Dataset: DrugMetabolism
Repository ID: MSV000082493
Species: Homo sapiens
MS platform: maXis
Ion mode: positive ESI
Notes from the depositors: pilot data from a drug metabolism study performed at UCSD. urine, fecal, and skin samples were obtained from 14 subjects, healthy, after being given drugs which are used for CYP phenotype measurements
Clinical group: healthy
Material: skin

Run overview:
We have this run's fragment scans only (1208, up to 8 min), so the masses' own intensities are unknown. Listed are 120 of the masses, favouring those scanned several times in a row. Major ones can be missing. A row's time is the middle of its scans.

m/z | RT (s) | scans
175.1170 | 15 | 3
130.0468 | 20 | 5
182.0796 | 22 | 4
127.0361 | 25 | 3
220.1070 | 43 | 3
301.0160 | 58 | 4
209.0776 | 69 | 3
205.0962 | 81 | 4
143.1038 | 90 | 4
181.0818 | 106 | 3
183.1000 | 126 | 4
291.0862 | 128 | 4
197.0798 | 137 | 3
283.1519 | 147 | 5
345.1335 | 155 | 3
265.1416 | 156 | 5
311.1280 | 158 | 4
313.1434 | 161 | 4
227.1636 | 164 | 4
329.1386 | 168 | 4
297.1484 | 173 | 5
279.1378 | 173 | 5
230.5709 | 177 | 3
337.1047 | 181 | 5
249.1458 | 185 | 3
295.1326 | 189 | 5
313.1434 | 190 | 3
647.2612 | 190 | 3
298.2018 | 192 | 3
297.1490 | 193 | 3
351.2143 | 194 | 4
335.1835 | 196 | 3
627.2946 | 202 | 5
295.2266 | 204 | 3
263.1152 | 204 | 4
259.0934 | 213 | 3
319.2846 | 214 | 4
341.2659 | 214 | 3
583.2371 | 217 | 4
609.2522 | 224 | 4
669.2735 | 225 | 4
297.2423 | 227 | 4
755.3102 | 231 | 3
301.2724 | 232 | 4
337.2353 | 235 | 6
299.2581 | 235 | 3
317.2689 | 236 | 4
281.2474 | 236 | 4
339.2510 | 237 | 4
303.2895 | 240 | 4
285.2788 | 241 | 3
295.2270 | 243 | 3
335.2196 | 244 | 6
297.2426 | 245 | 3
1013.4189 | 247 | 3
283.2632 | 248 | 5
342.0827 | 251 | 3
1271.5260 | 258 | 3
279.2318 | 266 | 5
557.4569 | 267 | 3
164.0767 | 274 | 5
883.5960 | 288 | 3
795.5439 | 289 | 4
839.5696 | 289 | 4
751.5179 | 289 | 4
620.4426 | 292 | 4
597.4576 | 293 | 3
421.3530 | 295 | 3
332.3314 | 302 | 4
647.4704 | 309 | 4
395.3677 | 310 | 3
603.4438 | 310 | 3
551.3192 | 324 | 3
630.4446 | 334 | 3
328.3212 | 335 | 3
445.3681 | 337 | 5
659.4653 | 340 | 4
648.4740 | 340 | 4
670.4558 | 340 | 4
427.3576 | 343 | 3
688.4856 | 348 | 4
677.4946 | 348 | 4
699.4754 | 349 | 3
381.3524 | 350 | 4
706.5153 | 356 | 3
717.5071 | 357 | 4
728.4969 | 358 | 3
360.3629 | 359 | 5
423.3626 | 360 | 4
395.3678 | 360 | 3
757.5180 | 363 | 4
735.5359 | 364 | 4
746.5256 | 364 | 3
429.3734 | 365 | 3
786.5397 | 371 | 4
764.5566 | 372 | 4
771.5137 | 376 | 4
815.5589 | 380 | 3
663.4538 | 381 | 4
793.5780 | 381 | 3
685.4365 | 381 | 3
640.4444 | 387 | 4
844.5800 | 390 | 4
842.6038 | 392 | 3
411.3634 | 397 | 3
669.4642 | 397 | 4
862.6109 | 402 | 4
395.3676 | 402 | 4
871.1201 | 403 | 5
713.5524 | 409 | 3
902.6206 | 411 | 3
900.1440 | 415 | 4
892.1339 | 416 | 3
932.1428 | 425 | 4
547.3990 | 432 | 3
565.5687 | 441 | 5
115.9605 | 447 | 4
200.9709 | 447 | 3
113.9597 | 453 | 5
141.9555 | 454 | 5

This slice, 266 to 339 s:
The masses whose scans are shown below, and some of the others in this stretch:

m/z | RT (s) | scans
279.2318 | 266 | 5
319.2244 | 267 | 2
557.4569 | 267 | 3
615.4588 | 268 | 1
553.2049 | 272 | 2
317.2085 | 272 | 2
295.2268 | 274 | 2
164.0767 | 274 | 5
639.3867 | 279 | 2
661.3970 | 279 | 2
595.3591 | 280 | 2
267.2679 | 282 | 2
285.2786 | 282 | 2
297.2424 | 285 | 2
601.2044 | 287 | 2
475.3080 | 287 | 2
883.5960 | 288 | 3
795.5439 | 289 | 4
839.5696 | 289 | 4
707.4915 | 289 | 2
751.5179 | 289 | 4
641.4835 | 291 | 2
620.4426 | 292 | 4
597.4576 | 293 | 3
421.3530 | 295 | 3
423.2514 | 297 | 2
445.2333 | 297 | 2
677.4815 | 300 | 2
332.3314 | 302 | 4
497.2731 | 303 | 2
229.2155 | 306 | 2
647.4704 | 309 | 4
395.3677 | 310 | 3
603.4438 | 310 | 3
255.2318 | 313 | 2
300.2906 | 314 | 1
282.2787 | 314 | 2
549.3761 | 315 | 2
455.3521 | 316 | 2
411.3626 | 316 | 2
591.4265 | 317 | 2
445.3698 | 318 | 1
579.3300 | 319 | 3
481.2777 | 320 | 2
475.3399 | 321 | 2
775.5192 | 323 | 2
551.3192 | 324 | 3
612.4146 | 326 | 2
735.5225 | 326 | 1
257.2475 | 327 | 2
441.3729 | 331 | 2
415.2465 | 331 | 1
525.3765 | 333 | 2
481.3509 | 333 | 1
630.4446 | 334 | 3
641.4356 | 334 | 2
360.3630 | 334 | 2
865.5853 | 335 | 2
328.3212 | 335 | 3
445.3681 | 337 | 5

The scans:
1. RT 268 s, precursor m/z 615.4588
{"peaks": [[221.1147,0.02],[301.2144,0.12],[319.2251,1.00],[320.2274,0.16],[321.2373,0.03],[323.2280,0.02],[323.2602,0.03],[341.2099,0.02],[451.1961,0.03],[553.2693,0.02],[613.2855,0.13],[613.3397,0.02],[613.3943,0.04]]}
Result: Composition C36H64NaO6+; not identified further. Estimated probability 0.96.

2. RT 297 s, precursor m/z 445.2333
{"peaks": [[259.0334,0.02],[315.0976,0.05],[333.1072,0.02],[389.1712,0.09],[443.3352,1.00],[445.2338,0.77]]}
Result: Best ion formula, uncertain: C20H39NaO7P+.

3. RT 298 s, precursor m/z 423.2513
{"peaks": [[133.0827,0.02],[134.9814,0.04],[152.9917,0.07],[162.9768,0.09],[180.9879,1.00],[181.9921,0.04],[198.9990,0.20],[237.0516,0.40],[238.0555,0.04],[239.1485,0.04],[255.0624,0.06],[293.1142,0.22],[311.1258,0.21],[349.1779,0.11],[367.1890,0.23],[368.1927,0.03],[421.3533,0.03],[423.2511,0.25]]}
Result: [M+H]+ of C20H39O7P, probably dibutyl 2-dibutoxyphosphorylbutanedioate, CCCCOC(=O)CC(C(=O)OCCCC)P(=O)(OCCCC)OCCCC. Estimated probability 0.76.
Peak formulas, by exact mass:
423.2511: C20H40O7P+ (precursor)
367.1890: C16H32O7P+ (C4H8 lost)
349.1779: C16H30O6P+ (C4H10O lost)
311.1258: C12H24O7P+
293.1142: C12H22O6P+
255.0624: C8H16O7P+
237.0516: C8H14O6P+
198.9990: C4H8O7P+
180.9879: C4H6O6P+
162.9768: C4H4O5P+
Candidates for C20H39O7P [M+H]+, with the chance of each:
dibutyl 2-dibutoxyphosphorylbutanedioate, CCCCOC(=O)CC(C(=O)OCCCC)P(=O)(OCCCC)OCCCC 0.76
other 0.24

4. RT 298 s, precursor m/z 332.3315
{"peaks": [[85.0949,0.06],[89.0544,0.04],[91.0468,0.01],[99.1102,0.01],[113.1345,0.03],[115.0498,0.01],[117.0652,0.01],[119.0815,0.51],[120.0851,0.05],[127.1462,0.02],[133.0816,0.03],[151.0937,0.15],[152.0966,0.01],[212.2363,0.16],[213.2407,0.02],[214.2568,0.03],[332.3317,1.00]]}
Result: Best ion formula, uncertain: C23H42N+. A better scan would help confirm this.

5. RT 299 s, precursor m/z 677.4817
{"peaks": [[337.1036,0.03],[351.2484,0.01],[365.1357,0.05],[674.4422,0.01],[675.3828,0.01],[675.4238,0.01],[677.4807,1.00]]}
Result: Composition C34H70NaO11+; not identified further. This ion alone may not settle the call.

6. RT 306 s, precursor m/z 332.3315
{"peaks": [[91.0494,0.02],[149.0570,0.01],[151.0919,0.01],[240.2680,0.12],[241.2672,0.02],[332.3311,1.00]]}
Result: Likely Benzyl-dimethyl-tetradecylammonium, CCCCCCCCCCCCCC[N+](C)(C)Cc1ccccc1 or a close isomer (C23H42N, [M]+). A better scan would help confirm this. Estimated probability 0.77.
Peak formulas, by exact mass:
332.3311: C23H42N+ (precursor)
240.2680: C16H34N+ (C7H8 lost)
Candidates, with the chance of each:
Benzyl-dimethyl-tetradecylammonium, CCCCCCCCCCCCCC[N+](C)(C)Cc1ccccc1 as [M]+ 0.39
N-benzylhexadecan-1-amine, CCCCCCCCCCCCCCCCNCc1ccccc1 as [M+H]+ 0.04
Piptamine(antibiotic), CCCCCCCCCCCCCCCN(C)Cc1ccccc1 as [M+H]+ 0.04
benzyl-dodecyl-diethylazanium, CCCCCCCCCCCC[N+](CC)(CC)Cc1ccccc1 as [M]+ 0.03
other 0.50

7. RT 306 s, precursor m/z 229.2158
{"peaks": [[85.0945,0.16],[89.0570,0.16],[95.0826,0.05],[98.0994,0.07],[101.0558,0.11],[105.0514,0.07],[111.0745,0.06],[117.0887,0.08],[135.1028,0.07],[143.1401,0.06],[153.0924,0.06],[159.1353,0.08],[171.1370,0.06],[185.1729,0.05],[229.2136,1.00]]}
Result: Composition C14H29O2+; not identified further. A better scan would help confirm this.

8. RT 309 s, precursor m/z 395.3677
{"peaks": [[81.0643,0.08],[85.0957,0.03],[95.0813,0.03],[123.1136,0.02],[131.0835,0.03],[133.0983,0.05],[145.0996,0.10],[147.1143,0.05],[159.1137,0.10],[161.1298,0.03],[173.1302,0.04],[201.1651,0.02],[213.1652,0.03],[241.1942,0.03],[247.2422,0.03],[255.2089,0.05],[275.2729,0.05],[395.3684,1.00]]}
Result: Best ion formula, uncertain: C29H47+. A better scan would help confirm this.

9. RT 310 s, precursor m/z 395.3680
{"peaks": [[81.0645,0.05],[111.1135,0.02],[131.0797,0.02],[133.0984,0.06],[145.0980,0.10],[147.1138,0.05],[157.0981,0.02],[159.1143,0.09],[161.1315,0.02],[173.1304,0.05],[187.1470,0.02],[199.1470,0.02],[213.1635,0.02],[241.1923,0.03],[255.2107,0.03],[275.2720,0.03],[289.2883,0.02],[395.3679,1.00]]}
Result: Best ion formula, uncertain: C29H47+. A better scan would help confirm this.

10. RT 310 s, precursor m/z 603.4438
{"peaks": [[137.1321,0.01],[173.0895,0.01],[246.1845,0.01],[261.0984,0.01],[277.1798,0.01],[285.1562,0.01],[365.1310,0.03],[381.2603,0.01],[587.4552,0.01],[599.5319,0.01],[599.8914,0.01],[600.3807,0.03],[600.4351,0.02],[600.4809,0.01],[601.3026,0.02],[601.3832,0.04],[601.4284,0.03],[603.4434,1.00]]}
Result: By mass alone: 137.1321 C10H17+. No confident formula. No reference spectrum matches.

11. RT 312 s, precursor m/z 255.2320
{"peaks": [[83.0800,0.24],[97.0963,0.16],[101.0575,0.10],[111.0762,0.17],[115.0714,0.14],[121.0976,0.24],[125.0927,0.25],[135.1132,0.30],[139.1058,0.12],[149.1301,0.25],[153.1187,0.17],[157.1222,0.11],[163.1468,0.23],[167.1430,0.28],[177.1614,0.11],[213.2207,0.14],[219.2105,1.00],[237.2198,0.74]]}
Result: Composition C16H31O2+; not identified further. A better scan would help confirm this. Some main peaks are unassigned, so the spectrum may be mixed.

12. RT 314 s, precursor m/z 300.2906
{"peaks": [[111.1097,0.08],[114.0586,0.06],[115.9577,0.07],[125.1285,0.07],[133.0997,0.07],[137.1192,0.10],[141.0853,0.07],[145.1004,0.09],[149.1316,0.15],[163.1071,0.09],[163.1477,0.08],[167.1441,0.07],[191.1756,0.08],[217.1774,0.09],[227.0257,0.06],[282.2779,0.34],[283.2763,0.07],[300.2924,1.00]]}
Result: Mass differences fit H2O to 282.2779. Formula candidates: C18H38NO2+ 0.56. If right, neutral C18H37NO2, [M+H]+. Assuming C18H38NO2+: fragments: 282.2779 C18H36NO+, 163.1477 C12H19+, 149.1316 C11H17+, 133.0997 C10H13+. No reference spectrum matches.

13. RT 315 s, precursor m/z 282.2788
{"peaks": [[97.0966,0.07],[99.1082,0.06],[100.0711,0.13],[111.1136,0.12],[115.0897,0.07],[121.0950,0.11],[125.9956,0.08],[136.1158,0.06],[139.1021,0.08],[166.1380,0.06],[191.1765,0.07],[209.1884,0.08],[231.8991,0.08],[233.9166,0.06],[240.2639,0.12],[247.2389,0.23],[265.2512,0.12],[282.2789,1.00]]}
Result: Best ion formula, uncertain: C18H36NO+.

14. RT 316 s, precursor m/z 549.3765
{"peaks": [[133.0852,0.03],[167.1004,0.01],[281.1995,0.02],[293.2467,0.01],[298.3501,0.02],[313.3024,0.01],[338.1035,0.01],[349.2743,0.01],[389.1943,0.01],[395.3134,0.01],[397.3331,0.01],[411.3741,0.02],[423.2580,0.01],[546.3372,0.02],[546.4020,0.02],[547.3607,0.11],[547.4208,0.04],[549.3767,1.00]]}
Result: Best ion formula, uncertain: C32H53O7+. A better scan would help confirm this.

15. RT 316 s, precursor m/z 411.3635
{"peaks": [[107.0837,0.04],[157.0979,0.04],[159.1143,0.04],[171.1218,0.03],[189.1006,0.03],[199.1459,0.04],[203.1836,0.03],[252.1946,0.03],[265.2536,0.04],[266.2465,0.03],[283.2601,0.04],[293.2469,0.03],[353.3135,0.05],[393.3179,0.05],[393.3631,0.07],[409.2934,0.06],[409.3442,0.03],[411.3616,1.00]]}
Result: Best ion formula, uncertain: C29H47O+. A better scan would help confirm this.

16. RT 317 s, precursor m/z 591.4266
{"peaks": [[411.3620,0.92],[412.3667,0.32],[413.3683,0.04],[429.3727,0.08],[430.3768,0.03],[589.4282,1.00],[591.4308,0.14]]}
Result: Likely formula C35H58O7 ([M+H]+, ion C35H59O7+). Estimated probability 0.94.
Peak formulas, by exact mass:
429.3727: C29H49O2+
411.3620: C29H47O+
Candidates for C35H58O7 [M+H]+, with the chance of each:
CCC(CCC(C)C1CCC2C3C(=O)C=C4CC(OC5OC(CO)C(O)C(O)C5O)CCC4(C)C3CCC12C)C(C)C 0.47
other 0.53

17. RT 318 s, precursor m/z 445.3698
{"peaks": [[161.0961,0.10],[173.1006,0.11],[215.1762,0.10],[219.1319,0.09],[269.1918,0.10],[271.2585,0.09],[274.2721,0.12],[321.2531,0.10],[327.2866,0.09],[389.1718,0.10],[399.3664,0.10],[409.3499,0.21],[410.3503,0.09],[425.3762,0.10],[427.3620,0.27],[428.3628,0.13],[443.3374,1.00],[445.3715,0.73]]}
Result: Mass differences fit 2 H2O to 409.3499. No confident formula. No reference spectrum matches.

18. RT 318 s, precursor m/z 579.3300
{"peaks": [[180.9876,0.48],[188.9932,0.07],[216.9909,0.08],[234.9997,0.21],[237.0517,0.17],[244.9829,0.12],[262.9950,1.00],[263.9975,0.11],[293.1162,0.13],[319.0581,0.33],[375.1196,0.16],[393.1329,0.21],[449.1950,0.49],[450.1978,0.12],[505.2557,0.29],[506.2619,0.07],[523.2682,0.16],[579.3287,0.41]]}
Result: Best ion formula, uncertain: C28H52O10P+. Estimated probability 0.67.
Peak formulas, by exact mass:
579.3287: C28H52O10P+ (precursor)
523.2682: C24H44O10P+ (C4H8 lost)
505.2557: C24H42O9P+ (C4H10O lost)
449.1950: C20H34O9P+
393.1329: C16H26O9P+
244.9829: C8H6O7P+
216.9909: C7H6O6P+
188.9932: C6H6O5P+
180.9876: C4H6O6P+

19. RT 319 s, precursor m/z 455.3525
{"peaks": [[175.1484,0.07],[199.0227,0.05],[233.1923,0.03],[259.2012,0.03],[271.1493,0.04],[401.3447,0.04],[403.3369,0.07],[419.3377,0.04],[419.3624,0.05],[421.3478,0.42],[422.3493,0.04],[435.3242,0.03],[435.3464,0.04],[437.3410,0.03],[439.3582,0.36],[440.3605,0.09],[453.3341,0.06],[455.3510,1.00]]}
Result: Best ion formula, uncertain: C30H47O3+.

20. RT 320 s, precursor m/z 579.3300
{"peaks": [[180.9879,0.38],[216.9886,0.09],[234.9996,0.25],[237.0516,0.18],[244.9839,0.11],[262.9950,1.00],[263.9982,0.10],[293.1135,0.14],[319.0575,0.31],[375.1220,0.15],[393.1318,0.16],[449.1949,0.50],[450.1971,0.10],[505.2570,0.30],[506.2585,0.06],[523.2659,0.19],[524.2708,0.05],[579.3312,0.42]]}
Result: Best ion formula, uncertain: C28H52O10P+. Estimated probability 0.67.
Peak formulas, by exact mass:
579.3312: C28H52O10P+ (precursor)
523.2659: C24H44O10P+ (C4H8 lost)
505.2570: C24H42O9P+ (C4H10O lost)
449.1949: C20H34O9P+
393.1318: C16H26O9P+
244.9839: C8H6O7P+
216.9886: C7H6O6P+
180.9879: C4H6O6P+

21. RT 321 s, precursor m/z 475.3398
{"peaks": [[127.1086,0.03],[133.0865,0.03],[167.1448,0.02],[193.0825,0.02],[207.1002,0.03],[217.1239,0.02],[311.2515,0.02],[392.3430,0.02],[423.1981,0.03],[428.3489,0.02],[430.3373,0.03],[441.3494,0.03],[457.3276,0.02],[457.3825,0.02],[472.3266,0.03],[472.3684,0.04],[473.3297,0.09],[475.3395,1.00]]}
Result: Mass differences fit H2O to 457.3276, H2S to 441.3494. No confident formula. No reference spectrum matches.

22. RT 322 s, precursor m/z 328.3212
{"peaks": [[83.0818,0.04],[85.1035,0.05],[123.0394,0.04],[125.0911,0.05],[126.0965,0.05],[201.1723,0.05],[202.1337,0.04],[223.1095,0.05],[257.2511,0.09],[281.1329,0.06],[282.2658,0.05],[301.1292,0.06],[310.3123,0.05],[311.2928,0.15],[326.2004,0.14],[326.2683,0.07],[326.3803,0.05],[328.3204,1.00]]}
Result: Composition C20H42NO2+; not identified further.

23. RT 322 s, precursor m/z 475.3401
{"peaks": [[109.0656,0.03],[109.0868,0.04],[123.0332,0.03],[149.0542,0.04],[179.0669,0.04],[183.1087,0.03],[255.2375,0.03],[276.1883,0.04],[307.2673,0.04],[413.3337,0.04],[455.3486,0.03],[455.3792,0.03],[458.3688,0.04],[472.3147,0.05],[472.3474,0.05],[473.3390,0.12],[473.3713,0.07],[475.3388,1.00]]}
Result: Best ion formula, uncertain: C27H48NaO5+. This ion alone may not settle the call.

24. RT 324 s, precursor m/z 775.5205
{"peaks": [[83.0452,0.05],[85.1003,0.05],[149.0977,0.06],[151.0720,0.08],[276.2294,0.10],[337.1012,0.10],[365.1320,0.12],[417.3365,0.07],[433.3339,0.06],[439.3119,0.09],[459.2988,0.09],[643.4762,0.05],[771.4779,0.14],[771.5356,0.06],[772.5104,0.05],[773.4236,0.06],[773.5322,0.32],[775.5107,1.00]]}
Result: Mass differences fit C5H8O4 to 643.4762. By mass alone: 85.1003 C6H13+. No confident formula. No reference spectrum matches.

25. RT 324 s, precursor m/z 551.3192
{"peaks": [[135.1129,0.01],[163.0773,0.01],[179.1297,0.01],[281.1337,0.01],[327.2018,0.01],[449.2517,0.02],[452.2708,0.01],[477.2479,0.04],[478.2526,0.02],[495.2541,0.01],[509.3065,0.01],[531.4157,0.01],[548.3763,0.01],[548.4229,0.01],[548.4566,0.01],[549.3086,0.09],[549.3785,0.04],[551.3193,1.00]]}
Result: Mass differences fit C2H2O to 509.3065, C4H8 to 495.2541. No confident formula. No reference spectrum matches.

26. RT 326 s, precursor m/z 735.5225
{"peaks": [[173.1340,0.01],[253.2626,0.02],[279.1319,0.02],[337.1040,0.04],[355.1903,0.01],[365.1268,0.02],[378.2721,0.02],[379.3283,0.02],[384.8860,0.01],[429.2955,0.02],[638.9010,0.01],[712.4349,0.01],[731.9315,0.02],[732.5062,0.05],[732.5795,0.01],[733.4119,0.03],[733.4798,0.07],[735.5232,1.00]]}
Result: Best ion formula, uncertain: C37H76NaO12+. This ion alone may not settle the call.

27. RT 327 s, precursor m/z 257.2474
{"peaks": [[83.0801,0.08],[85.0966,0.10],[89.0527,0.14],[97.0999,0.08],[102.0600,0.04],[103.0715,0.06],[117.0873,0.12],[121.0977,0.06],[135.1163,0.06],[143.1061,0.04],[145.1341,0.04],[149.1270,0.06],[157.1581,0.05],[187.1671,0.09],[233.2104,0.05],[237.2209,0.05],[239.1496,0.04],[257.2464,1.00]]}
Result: Best ion formula, uncertain: C16H33O2+.

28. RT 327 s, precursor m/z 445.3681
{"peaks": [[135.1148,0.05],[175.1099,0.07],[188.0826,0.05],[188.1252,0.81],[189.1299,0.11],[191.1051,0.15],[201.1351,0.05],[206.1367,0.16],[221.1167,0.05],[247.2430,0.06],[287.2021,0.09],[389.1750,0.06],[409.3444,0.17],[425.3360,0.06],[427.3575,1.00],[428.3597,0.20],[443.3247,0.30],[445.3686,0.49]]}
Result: Best ion formula, uncertain: C29H49O3+.

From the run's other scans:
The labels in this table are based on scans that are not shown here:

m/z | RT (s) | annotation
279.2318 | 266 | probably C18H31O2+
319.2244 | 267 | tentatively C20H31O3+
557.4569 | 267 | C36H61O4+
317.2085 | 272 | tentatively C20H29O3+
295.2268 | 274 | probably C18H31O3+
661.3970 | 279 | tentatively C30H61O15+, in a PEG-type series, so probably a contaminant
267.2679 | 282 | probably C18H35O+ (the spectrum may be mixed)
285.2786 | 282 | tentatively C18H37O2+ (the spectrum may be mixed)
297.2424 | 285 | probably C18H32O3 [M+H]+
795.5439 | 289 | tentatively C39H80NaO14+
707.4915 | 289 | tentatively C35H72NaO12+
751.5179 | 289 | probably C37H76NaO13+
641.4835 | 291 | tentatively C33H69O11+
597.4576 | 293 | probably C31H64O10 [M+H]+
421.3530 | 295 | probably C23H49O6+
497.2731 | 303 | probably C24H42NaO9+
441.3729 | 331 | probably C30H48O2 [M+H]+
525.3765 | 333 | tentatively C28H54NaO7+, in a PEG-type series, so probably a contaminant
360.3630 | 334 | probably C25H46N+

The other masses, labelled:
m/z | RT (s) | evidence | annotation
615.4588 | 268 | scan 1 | C36H64NaO6+
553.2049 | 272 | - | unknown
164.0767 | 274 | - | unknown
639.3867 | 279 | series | likely an ethoxylated polymer, in a series 44.026 Da apart in neutral mass
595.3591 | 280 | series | likely an ethoxylated polymer, in a series 44.026 Da apart in neutral mass
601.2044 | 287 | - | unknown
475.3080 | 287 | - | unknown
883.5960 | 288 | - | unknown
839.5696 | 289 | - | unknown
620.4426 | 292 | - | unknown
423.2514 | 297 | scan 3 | likely dibutyl 2-dibutoxyphosphorylbutanedioate, C20H39O7P [M+H]+, usually a lab contaminant
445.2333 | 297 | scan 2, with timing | probably [M+Na]+ of the molecule that gives 423.2514 (likely dibutyl 2-dibutoxyphosphorylbutanedioate), usually a lab contaminant
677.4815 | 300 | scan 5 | probably C34H70NaO11+
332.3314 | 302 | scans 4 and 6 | likely Benzyl-dimethyl-tetradecylammonium or an isomer, C23H42N [M]+, usually a lab contaminant
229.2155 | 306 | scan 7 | probably C14H29O2+
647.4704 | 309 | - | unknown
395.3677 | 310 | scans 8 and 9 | tentatively C29H47+
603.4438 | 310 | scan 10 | unknown
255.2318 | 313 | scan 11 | probably C16H31O2+ (the spectrum may be mixed)
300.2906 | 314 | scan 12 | unknown
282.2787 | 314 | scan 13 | tentatively C18H36NO+
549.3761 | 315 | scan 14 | tentatively C32H53O7+
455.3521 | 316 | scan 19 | tentatively C30H47O3+
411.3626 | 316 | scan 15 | tentatively C29H47O+
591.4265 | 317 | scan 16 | probably C35H58O7 [M+H]+
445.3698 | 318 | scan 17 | unknown
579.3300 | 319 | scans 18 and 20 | tentatively C28H52O10P+
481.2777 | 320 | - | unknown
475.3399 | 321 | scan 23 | tentatively C27H48NaO5+
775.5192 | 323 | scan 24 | unknown
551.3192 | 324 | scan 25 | unknown
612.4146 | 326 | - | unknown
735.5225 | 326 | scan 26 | tentatively C37H76NaO12+
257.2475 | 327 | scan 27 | tentatively C16H33O2+
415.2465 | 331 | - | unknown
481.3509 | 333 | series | likely an ethoxylated polymer, in a series 44.026 Da apart in neutral mass
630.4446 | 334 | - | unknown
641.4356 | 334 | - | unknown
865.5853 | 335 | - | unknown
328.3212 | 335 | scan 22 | probably C20H42NO2+
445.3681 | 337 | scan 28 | tentatively C29H49O3+

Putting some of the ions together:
- At 297 s, 2 masses probably come from one molecule, likely dibutyl 2-dibutoxyphosphorylbutanedioate (C20H39O7P), usually a lab contaminant: 423.2514 [M+H]+ and 445.2333 [M+Na]+.